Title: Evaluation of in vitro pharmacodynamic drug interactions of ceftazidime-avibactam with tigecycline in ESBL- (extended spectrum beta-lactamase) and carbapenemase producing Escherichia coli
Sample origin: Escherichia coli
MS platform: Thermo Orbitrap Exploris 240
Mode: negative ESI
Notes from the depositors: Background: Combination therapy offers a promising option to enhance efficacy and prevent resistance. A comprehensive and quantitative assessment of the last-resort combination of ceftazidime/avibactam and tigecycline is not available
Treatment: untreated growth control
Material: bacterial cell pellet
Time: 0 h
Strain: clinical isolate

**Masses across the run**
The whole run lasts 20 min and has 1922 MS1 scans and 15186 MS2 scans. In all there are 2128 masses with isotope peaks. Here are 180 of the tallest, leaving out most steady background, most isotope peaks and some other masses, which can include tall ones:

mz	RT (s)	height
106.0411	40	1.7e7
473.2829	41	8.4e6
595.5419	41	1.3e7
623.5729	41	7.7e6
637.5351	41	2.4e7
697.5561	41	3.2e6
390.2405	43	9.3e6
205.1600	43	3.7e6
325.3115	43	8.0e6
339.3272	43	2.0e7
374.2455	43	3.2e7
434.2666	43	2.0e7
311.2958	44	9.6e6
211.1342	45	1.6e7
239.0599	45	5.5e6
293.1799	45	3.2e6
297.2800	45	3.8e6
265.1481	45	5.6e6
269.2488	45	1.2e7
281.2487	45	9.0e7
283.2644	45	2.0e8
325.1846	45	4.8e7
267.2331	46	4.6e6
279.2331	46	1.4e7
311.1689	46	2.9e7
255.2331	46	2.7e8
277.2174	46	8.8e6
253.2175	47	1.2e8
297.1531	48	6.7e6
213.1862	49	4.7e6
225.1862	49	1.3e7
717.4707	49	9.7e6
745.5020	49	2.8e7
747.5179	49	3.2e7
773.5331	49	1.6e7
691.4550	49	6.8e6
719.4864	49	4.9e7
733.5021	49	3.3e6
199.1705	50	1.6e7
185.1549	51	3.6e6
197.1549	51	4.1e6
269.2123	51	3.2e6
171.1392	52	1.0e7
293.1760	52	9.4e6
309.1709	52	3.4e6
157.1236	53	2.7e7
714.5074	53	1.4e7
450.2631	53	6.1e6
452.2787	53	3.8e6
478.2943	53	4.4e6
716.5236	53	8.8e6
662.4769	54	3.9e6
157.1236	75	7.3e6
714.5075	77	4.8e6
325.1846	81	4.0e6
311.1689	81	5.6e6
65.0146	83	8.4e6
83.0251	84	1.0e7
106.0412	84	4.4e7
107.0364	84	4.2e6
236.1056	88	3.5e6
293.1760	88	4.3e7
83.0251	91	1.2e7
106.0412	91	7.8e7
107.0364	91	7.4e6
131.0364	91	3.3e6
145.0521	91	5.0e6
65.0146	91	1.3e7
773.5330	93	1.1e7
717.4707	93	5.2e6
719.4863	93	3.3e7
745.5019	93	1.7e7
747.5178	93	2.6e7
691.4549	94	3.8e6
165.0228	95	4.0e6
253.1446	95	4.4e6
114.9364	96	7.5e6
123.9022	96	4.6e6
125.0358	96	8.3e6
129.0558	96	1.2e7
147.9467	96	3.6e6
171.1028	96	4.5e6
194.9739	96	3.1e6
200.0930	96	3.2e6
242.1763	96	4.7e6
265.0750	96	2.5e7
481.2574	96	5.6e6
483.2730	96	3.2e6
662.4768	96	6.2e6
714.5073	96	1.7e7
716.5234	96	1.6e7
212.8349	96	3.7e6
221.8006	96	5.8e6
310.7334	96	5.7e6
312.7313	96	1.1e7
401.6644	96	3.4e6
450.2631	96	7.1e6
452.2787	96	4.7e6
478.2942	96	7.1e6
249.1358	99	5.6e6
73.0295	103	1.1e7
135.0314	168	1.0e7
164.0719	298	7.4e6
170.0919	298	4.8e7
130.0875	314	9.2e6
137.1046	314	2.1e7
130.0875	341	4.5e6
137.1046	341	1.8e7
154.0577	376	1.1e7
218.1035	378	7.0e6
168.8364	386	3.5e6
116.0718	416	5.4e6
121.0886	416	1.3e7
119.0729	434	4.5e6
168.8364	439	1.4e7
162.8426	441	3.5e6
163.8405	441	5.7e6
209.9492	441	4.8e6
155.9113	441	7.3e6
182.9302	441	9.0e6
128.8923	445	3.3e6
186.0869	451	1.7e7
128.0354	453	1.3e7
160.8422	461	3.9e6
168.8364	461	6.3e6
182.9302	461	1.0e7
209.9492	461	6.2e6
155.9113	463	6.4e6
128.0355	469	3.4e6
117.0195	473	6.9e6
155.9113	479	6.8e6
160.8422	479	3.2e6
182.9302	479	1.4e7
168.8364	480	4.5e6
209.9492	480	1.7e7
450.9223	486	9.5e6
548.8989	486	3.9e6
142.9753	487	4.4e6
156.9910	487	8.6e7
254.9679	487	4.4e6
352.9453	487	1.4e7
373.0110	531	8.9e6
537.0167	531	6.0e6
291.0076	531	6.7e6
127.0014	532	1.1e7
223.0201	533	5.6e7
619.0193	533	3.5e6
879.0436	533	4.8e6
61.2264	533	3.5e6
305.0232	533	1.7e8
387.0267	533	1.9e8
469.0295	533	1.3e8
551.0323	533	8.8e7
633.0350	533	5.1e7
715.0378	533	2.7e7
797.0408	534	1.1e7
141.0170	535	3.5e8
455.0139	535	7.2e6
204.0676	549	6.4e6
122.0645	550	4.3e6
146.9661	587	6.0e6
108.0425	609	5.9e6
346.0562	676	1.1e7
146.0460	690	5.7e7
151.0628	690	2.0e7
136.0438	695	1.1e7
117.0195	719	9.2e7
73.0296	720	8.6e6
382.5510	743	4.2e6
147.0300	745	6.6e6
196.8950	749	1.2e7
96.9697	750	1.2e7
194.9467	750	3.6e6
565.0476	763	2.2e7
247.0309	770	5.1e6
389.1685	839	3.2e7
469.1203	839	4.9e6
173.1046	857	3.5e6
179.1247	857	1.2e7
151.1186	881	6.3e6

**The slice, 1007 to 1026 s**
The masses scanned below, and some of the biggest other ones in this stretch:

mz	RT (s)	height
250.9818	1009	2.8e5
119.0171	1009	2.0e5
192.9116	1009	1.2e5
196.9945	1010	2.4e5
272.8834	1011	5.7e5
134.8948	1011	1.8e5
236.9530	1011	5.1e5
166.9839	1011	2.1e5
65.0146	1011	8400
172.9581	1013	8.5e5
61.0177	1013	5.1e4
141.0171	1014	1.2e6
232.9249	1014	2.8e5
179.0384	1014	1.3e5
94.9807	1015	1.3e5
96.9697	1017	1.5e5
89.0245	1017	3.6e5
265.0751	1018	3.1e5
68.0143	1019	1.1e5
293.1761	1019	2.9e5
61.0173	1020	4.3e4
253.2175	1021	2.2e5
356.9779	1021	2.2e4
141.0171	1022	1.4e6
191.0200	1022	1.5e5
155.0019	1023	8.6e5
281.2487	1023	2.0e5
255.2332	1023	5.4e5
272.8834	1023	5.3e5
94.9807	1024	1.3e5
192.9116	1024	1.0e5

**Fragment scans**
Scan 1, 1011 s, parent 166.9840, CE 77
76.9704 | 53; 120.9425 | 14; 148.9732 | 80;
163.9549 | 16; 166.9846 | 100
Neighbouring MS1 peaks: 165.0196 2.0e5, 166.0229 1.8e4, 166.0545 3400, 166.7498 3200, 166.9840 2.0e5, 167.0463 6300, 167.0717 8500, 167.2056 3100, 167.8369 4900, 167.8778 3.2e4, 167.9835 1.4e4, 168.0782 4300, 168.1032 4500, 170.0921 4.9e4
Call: Reads as inorganic or metal-containing ion.

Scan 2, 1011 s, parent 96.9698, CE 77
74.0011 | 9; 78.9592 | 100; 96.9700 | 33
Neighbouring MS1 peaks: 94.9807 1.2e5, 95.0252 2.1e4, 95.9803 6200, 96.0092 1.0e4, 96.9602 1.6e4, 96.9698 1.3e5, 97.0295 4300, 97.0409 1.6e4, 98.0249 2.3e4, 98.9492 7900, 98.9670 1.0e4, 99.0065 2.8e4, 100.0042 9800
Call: Ion formula probably CH2ClO3-. This scan alone may not settle the call.
Peak assignments: 96.9700 = CH2ClO3- precursor; 78.9592 = CClO2-
Candidates for CH3ClO3 [M-H]-, with the chance of each: chloromethanetriol, OC(O)(O)Cl: 0.21; not listed: 0.79

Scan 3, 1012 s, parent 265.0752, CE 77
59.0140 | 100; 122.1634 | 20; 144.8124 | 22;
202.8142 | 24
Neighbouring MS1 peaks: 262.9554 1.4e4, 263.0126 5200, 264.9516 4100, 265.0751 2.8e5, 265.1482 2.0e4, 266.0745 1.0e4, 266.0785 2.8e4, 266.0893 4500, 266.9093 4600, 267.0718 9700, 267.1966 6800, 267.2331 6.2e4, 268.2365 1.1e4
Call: Ion formula probably C10H17O6S-. This scan alone may not settle the call.
Peak assignments: 59.0140 = C2H3O2-

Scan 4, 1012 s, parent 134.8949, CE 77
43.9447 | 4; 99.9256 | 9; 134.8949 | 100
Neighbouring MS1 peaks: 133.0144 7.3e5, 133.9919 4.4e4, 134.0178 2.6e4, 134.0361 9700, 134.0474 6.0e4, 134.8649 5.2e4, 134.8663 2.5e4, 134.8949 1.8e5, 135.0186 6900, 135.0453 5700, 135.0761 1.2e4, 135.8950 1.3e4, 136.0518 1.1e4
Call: Reads as inorganic or metal-containing ion. This scan alone may not settle the call.

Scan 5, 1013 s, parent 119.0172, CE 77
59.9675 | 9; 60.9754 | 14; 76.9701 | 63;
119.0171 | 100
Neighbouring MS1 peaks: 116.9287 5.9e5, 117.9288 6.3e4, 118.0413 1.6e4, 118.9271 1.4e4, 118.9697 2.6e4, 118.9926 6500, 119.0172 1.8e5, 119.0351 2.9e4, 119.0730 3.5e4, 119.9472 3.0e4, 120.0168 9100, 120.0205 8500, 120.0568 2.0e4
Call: Ion formula probably C4H7O2S-. Likely class: Sulfonyls.
Peak assignments: 119.0171 = C4H7O2S- precursor; 76.9701 = CHO2S-; 60.9754 = CHOS-

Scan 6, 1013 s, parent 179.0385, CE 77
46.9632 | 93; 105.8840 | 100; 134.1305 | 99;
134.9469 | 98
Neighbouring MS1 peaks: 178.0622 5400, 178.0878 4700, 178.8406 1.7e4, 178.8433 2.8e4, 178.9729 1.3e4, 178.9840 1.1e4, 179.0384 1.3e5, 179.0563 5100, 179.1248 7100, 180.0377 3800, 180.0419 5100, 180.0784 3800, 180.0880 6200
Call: Reads as inorganic or metal-containing ion.

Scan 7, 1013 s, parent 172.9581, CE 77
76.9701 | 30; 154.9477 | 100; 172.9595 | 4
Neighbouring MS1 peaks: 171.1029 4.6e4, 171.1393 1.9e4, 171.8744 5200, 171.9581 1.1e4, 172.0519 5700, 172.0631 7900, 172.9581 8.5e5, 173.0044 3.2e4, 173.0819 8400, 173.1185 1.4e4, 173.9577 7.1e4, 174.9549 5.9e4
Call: Ion formula probably C2H5O5S2-. Another ion of the same compound would help confirm this.
Peak assignments: 172.9595 = C2H5O5S2- precursor; 154.9477 = C2H3O4S2-; 76.9701 = CHO2S-

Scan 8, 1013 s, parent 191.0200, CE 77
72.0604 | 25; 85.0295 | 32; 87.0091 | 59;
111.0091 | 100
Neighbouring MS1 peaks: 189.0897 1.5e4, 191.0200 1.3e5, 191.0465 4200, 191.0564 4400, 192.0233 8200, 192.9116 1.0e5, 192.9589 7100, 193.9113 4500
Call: Likely Citric acid, O=C(O)CC(O)(CC(=O)O)C(=O)O or a close isomer (C6H8O7, [M-H]-).
Peak assignments: 111.0091 = C5H3O3-; 87.0091 = C3H3O3-; 85.0295 = C4H5O2-
Candidates for C6H8O7 [M-H]-, with the chance of each: Citric acid, O=C(O)CC(O)(CC(=O)O)C(=O)O: 0.45; not listed: 0.55

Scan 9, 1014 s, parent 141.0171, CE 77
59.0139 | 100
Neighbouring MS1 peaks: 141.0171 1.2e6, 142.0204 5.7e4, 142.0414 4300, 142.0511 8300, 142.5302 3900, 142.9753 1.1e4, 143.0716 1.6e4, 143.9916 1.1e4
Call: Ion formula probably C4H6NaO4-. Another ion of the same compound would help confirm this.
Peak assignments: 59.0139 = C2H3O2-

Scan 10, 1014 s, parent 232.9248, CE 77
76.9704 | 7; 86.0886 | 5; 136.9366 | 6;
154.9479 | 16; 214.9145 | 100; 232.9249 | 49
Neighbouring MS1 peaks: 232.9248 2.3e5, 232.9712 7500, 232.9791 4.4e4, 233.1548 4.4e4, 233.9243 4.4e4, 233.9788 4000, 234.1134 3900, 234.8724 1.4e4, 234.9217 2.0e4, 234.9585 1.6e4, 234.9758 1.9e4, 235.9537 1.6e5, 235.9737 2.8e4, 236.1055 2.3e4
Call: Reads as inorganic or metal-containing ion.

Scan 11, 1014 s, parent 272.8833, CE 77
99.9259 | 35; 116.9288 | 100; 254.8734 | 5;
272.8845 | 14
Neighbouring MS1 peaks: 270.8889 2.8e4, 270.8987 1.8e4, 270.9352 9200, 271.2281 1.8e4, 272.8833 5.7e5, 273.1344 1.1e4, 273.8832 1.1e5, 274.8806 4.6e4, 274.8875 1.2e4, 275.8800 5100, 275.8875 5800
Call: Reads as inorganic or metal-containing ion. This scan alone may not settle the call.

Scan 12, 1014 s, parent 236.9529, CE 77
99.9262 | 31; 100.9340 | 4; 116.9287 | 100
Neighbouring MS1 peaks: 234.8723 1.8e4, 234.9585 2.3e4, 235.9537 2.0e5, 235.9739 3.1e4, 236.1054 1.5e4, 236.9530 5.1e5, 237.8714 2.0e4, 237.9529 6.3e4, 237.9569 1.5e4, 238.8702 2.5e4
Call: Reads as inorganic or metal-containing ion. This scan alone may not settle the call.

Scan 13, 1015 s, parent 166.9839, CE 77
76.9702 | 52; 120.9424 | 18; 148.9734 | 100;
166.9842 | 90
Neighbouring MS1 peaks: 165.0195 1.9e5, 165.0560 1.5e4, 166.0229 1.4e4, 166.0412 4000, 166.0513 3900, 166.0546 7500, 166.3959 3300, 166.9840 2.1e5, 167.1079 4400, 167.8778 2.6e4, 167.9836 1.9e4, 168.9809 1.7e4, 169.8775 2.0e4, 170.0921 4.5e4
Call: Reads as inorganic or metal-containing ion.

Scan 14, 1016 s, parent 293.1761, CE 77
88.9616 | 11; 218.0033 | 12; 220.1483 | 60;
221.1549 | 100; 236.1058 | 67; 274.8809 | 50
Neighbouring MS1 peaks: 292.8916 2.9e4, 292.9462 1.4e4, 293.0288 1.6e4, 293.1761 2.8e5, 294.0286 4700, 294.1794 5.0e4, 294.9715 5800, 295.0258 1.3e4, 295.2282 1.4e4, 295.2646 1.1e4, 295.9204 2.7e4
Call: The ion is C17H25O4-. This scan alone may not settle the call.
Peak assignments: 236.1058 = C13H16O4-•; 221.1549 = C14H21O2-
Candidates for C17H26O4 [M-H]-, with the chance of each: Embelin, CCCCCCCC=CCCc1c(O)c(O)cc(O)c1O: 0.36; not listed: 0.64

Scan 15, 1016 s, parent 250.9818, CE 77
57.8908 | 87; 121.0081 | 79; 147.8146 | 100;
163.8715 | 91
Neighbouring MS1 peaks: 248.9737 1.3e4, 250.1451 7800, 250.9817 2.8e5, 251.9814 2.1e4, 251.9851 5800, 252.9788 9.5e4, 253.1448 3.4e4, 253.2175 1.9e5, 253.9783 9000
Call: Reads as inorganic or metal-containing ion.

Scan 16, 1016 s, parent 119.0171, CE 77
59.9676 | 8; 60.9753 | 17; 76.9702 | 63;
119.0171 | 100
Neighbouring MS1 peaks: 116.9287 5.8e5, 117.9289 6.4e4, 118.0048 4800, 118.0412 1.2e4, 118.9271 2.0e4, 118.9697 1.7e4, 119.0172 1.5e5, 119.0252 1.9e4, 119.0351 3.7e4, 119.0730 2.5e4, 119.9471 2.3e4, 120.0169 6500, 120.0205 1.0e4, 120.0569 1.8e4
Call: Ion formula probably C4H7O2S-. Likely class: Sulfonyls.
Peak assignments: 119.0171 = C4H7O2S- precursor; 76.9702 = CHO2S-; 60.9753 = CHOS-

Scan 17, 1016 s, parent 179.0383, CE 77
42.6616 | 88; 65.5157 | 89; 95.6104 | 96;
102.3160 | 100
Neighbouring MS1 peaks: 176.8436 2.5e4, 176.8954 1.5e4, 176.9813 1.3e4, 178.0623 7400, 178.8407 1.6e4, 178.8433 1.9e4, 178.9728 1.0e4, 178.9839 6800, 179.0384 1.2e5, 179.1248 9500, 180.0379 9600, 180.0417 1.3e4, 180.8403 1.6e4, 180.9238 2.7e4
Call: The ion is C6H11O4S-. This scan alone may not settle the call. Some main peaks are unassigned, so the spectrum may be mixed.

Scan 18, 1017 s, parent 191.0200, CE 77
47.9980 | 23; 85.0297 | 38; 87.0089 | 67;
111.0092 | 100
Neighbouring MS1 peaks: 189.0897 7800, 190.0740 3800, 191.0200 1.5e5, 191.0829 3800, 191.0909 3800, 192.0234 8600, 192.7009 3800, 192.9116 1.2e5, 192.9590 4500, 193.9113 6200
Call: Likely Citric acid, O=C(O)CC(O)(CC(=O)O)C(=O)O or a close isomer (C6H8O7, [M-H]-). Likely class: Carboxylic acids and derivatives.
Peak assignments: 111.0092 = C5H3O3-; 87.0089 = C3H3O3-; 85.0297 = C4H5O2-
Candidates for C6H8O7 [M-H]-, with the chance of each: Citric acid, O=C(O)CC(O)(CC(=O)O)C(=O)O: 0.45; not listed: 0.55

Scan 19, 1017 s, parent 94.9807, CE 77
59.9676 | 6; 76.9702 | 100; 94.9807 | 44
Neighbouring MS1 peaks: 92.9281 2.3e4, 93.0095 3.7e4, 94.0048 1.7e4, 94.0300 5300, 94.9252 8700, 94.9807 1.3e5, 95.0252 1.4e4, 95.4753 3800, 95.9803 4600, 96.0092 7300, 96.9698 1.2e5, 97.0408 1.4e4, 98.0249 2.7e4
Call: The ion is CH3O3S-. This scan alone may not settle the call.
Peak assignments: 94.9807 = CH3O3S- precursor; 76.9702 = CHO2S-
Candidates for CH4O3S [M-H]-, with the chance of each: Methanesulfonic acid, CS(=O)(=O)O: 0.23; C=S(=O)(O)O: 0.03; not listed: 0.74

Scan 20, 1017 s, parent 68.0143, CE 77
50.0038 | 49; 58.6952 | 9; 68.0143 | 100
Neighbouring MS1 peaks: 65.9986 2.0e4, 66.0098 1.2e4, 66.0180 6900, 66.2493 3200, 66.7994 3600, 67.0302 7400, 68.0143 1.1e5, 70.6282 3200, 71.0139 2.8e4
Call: Likely formula C3H3NO ([M-H]-, ion C3H2NO-). This scan alone may not settle the call.
Peak assignments: 68.0143 = C3H2NO- precursor; 50.0038 = C3N-

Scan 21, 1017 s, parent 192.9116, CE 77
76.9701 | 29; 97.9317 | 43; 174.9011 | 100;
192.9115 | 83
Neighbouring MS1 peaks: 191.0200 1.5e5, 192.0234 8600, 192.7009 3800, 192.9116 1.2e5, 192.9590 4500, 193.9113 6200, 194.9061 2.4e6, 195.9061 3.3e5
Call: Reads as inorganic or metal-containing ion. This scan alone may not settle the call.

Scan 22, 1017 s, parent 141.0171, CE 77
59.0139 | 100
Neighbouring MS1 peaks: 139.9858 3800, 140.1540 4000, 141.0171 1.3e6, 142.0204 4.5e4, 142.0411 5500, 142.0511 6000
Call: Ion formula probably C4H6NaO4-. Another ion of the same compound would help confirm this.
Peak assignments: 59.0139 = C2H3O2-

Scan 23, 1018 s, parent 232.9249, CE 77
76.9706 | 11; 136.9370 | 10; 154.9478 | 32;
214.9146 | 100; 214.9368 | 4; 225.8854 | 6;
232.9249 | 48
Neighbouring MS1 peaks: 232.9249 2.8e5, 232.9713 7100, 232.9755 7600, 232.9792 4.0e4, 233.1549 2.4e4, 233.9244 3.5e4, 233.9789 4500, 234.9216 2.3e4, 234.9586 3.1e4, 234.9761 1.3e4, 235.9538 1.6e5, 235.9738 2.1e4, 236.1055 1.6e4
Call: Reads as inorganic or metal-containing ion.

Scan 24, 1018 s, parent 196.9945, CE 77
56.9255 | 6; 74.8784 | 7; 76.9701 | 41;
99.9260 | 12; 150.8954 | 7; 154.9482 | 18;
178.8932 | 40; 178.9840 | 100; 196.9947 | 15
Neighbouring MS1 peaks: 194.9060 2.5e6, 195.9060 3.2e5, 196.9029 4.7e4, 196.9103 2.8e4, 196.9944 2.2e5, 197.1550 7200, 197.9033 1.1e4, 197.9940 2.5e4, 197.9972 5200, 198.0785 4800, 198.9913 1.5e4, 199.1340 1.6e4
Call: Reads as inorganic or metal-containing ion.

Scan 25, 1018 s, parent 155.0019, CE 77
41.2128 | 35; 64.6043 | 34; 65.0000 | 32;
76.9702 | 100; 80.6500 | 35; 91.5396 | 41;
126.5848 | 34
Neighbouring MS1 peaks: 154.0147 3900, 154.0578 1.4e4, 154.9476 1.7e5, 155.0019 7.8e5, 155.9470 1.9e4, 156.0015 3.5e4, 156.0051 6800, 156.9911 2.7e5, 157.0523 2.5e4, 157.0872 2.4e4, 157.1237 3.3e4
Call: Ion formula probably C3H7O5S-. This scan alone may not settle the call.

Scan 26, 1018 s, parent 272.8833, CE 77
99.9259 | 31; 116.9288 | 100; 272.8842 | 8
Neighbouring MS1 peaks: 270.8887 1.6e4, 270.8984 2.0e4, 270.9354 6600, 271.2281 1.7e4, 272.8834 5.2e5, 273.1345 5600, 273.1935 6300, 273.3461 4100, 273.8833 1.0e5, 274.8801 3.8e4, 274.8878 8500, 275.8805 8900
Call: Reads as inorganic or metal-containing ion.

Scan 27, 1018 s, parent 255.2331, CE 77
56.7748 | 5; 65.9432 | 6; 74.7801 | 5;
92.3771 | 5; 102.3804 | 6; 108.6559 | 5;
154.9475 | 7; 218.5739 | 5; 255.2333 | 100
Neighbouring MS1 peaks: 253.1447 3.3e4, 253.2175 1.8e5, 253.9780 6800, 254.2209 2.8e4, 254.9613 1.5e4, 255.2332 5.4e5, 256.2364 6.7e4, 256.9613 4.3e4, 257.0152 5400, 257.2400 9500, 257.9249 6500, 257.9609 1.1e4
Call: The ion is C16H31O2-. This scan alone may not settle the call.

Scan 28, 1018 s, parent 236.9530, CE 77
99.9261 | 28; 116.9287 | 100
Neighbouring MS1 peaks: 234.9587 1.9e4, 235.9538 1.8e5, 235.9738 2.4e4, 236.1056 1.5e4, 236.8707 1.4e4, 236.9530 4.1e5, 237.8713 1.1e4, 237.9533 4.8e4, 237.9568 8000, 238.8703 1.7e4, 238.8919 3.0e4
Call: Reads as inorganic or metal-containing ion. This scan alone may not settle the call.

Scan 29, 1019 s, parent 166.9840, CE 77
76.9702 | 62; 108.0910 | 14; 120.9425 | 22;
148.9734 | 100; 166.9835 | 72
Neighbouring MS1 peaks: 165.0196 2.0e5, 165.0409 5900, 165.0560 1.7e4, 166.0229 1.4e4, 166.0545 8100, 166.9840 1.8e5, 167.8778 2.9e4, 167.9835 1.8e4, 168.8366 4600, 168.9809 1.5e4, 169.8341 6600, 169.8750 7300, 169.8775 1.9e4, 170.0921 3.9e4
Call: Reads as inorganic or metal-containing ion.

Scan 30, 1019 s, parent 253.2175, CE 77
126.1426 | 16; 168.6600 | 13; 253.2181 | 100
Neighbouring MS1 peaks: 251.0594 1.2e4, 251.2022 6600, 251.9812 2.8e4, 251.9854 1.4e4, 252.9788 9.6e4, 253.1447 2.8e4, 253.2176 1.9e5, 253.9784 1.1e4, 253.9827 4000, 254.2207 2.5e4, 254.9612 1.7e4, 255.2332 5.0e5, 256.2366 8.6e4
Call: The ion is C16H29O2-. This scan alone may not settle the call.

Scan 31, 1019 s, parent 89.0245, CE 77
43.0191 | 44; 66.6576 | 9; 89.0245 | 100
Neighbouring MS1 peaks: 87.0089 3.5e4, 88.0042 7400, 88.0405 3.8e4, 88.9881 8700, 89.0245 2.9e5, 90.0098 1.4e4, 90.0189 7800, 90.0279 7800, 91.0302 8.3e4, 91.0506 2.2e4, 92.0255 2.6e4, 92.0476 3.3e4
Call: The ion is C3H5O3-. Likely class: Hydroxy acids and derivatives. This scan alone may not settle the call.
Peak assignments: 89.0245 = C3H5O3- precursor; 43.0191 = C2H3O-

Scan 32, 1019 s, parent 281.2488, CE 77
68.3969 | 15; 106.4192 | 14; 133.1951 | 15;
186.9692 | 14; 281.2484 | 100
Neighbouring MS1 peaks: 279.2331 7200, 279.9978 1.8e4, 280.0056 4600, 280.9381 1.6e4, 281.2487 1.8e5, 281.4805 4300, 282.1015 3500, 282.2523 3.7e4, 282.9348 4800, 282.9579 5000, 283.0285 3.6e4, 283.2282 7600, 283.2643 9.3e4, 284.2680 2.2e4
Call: The ion is C18H33O2-. This scan alone may not settle the call.

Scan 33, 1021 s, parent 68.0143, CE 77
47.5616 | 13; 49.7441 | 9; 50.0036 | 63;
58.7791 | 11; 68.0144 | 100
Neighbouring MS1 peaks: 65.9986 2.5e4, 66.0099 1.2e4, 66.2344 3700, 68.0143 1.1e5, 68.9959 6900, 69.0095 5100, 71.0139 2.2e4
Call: Likely formula C3H3NO ([M-H]-, ion C3H2NO-). This scan alone may not settle the call.
Peak assignments: 68.0144 = C3H2NO- precursor; 50.0036 = C3N-

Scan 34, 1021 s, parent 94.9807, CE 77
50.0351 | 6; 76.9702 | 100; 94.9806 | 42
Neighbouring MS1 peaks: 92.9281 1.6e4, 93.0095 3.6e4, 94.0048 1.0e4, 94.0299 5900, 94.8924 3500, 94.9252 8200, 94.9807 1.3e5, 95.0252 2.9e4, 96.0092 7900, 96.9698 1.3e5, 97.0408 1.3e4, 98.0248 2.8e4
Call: Likely formula CH4O3S ([M-H]-, ion CH3O3S-). This scan alone may not settle the call.
Peak assignments: 94.9806 = CH3O3S- precursor; 76.9702 = CHO2S-
Candidates for CH4O3S [M-H]-, with the chance of each: Methanesulfonic acid, CS(=O)(=O)O: 0.29; C=S(=O)(O)O: 0.05; hydroxymethanesulfinic acid, O=S(O)CO: 0.03; not listed: 0.63

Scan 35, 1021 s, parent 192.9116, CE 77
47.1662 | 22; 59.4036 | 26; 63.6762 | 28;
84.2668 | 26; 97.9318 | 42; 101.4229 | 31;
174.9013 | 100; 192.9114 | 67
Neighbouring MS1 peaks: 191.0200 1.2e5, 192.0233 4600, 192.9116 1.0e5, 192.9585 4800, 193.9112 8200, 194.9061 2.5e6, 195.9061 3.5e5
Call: Reads as inorganic or metal-containing ion. This scan alone may not settle the call.

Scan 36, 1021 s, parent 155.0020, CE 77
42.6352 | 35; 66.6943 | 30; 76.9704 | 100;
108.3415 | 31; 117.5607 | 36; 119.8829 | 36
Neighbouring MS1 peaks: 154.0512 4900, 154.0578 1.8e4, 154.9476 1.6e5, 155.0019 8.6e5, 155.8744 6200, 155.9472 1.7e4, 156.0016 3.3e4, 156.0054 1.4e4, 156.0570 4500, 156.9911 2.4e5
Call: Ion formula probably C3H7O5S-. This scan alone may not settle the call.

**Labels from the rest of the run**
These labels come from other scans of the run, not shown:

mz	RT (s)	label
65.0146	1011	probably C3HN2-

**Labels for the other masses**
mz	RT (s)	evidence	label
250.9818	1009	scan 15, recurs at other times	probably an inorganic or metal-containing ion (perhaps background, or a peak's tail)
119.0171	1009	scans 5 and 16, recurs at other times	tentatively C4H7O2S- (perhaps background, or a peak's tail)
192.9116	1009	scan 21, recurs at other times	probably an inorganic or metal-containing ion (perhaps background, or a peak's tail)
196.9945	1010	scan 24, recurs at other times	probably an inorganic or metal-containing ion (perhaps background, or a peak's tail)
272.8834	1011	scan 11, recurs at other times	probably an inorganic or metal-containing ion (perhaps background, or a peak's tail)
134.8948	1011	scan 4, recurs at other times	probably an inorganic or metal-containing ion (perhaps background, or a peak's tail)
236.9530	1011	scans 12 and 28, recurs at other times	probably an inorganic or metal-containing ion (perhaps background, or a peak's tail)
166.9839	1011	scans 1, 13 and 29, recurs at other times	probably an inorganic or metal-containing ion (perhaps background, or a peak's tail)
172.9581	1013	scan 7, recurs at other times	tentatively C2H5O5S2- (perhaps background, or a peak's tail)
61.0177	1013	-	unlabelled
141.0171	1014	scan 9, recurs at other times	tentatively C4H6NaO4- (perhaps background, or a peak's tail)
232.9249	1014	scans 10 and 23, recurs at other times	probably an inorganic or metal-containing ion (perhaps background, or a peak's tail)
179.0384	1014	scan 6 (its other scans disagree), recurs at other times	probably an inorganic or metal-containing ion (perhaps background, or a peak's tail)
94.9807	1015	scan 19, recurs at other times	probably CH3O3S- (perhaps background, or a peak's tail)
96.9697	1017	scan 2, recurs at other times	tentatively CH2ClO3- (perhaps background, or a peak's tail)
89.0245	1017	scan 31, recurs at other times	probably C3H5O3- (perhaps background, or a peak's tail)
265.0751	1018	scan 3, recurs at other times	tentatively C10H17O6S- (perhaps background, or a peak's tail)
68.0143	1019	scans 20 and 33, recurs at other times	probably C3H3NO [M-H]- (perhaps background, or a peak's tail)
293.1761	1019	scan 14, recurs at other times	probably C17H25O4- (perhaps background, or a peak's tail)
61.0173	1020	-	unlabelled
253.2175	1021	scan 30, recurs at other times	probably C16H29O2- (perhaps background, or a peak's tail)
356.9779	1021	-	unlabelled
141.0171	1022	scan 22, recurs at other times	tentatively C4H6NaO4- (perhaps background, or a peak's tail)
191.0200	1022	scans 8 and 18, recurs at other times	likely Citric acid or an isomer, C6H8O7 [M-H]- (perhaps background, or a peak's tail)
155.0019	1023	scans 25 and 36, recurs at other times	tentatively C3H7O5S- (perhaps background, or a peak's tail)
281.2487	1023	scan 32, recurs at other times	probably C18H33O2- (perhaps background, or a peak's tail)
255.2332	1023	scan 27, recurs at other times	probably C16H31O2- (perhaps background, or a peak's tail)
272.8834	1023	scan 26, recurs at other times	probably an inorganic or metal-containing ion (perhaps background, or a peak's tail)
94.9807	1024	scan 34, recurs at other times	probably CH4O3S [M-H]- (perhaps background, or a peak's tail)
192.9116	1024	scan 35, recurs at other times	probably an inorganic or metal-containing ion (perhaps background, or a peak's tail)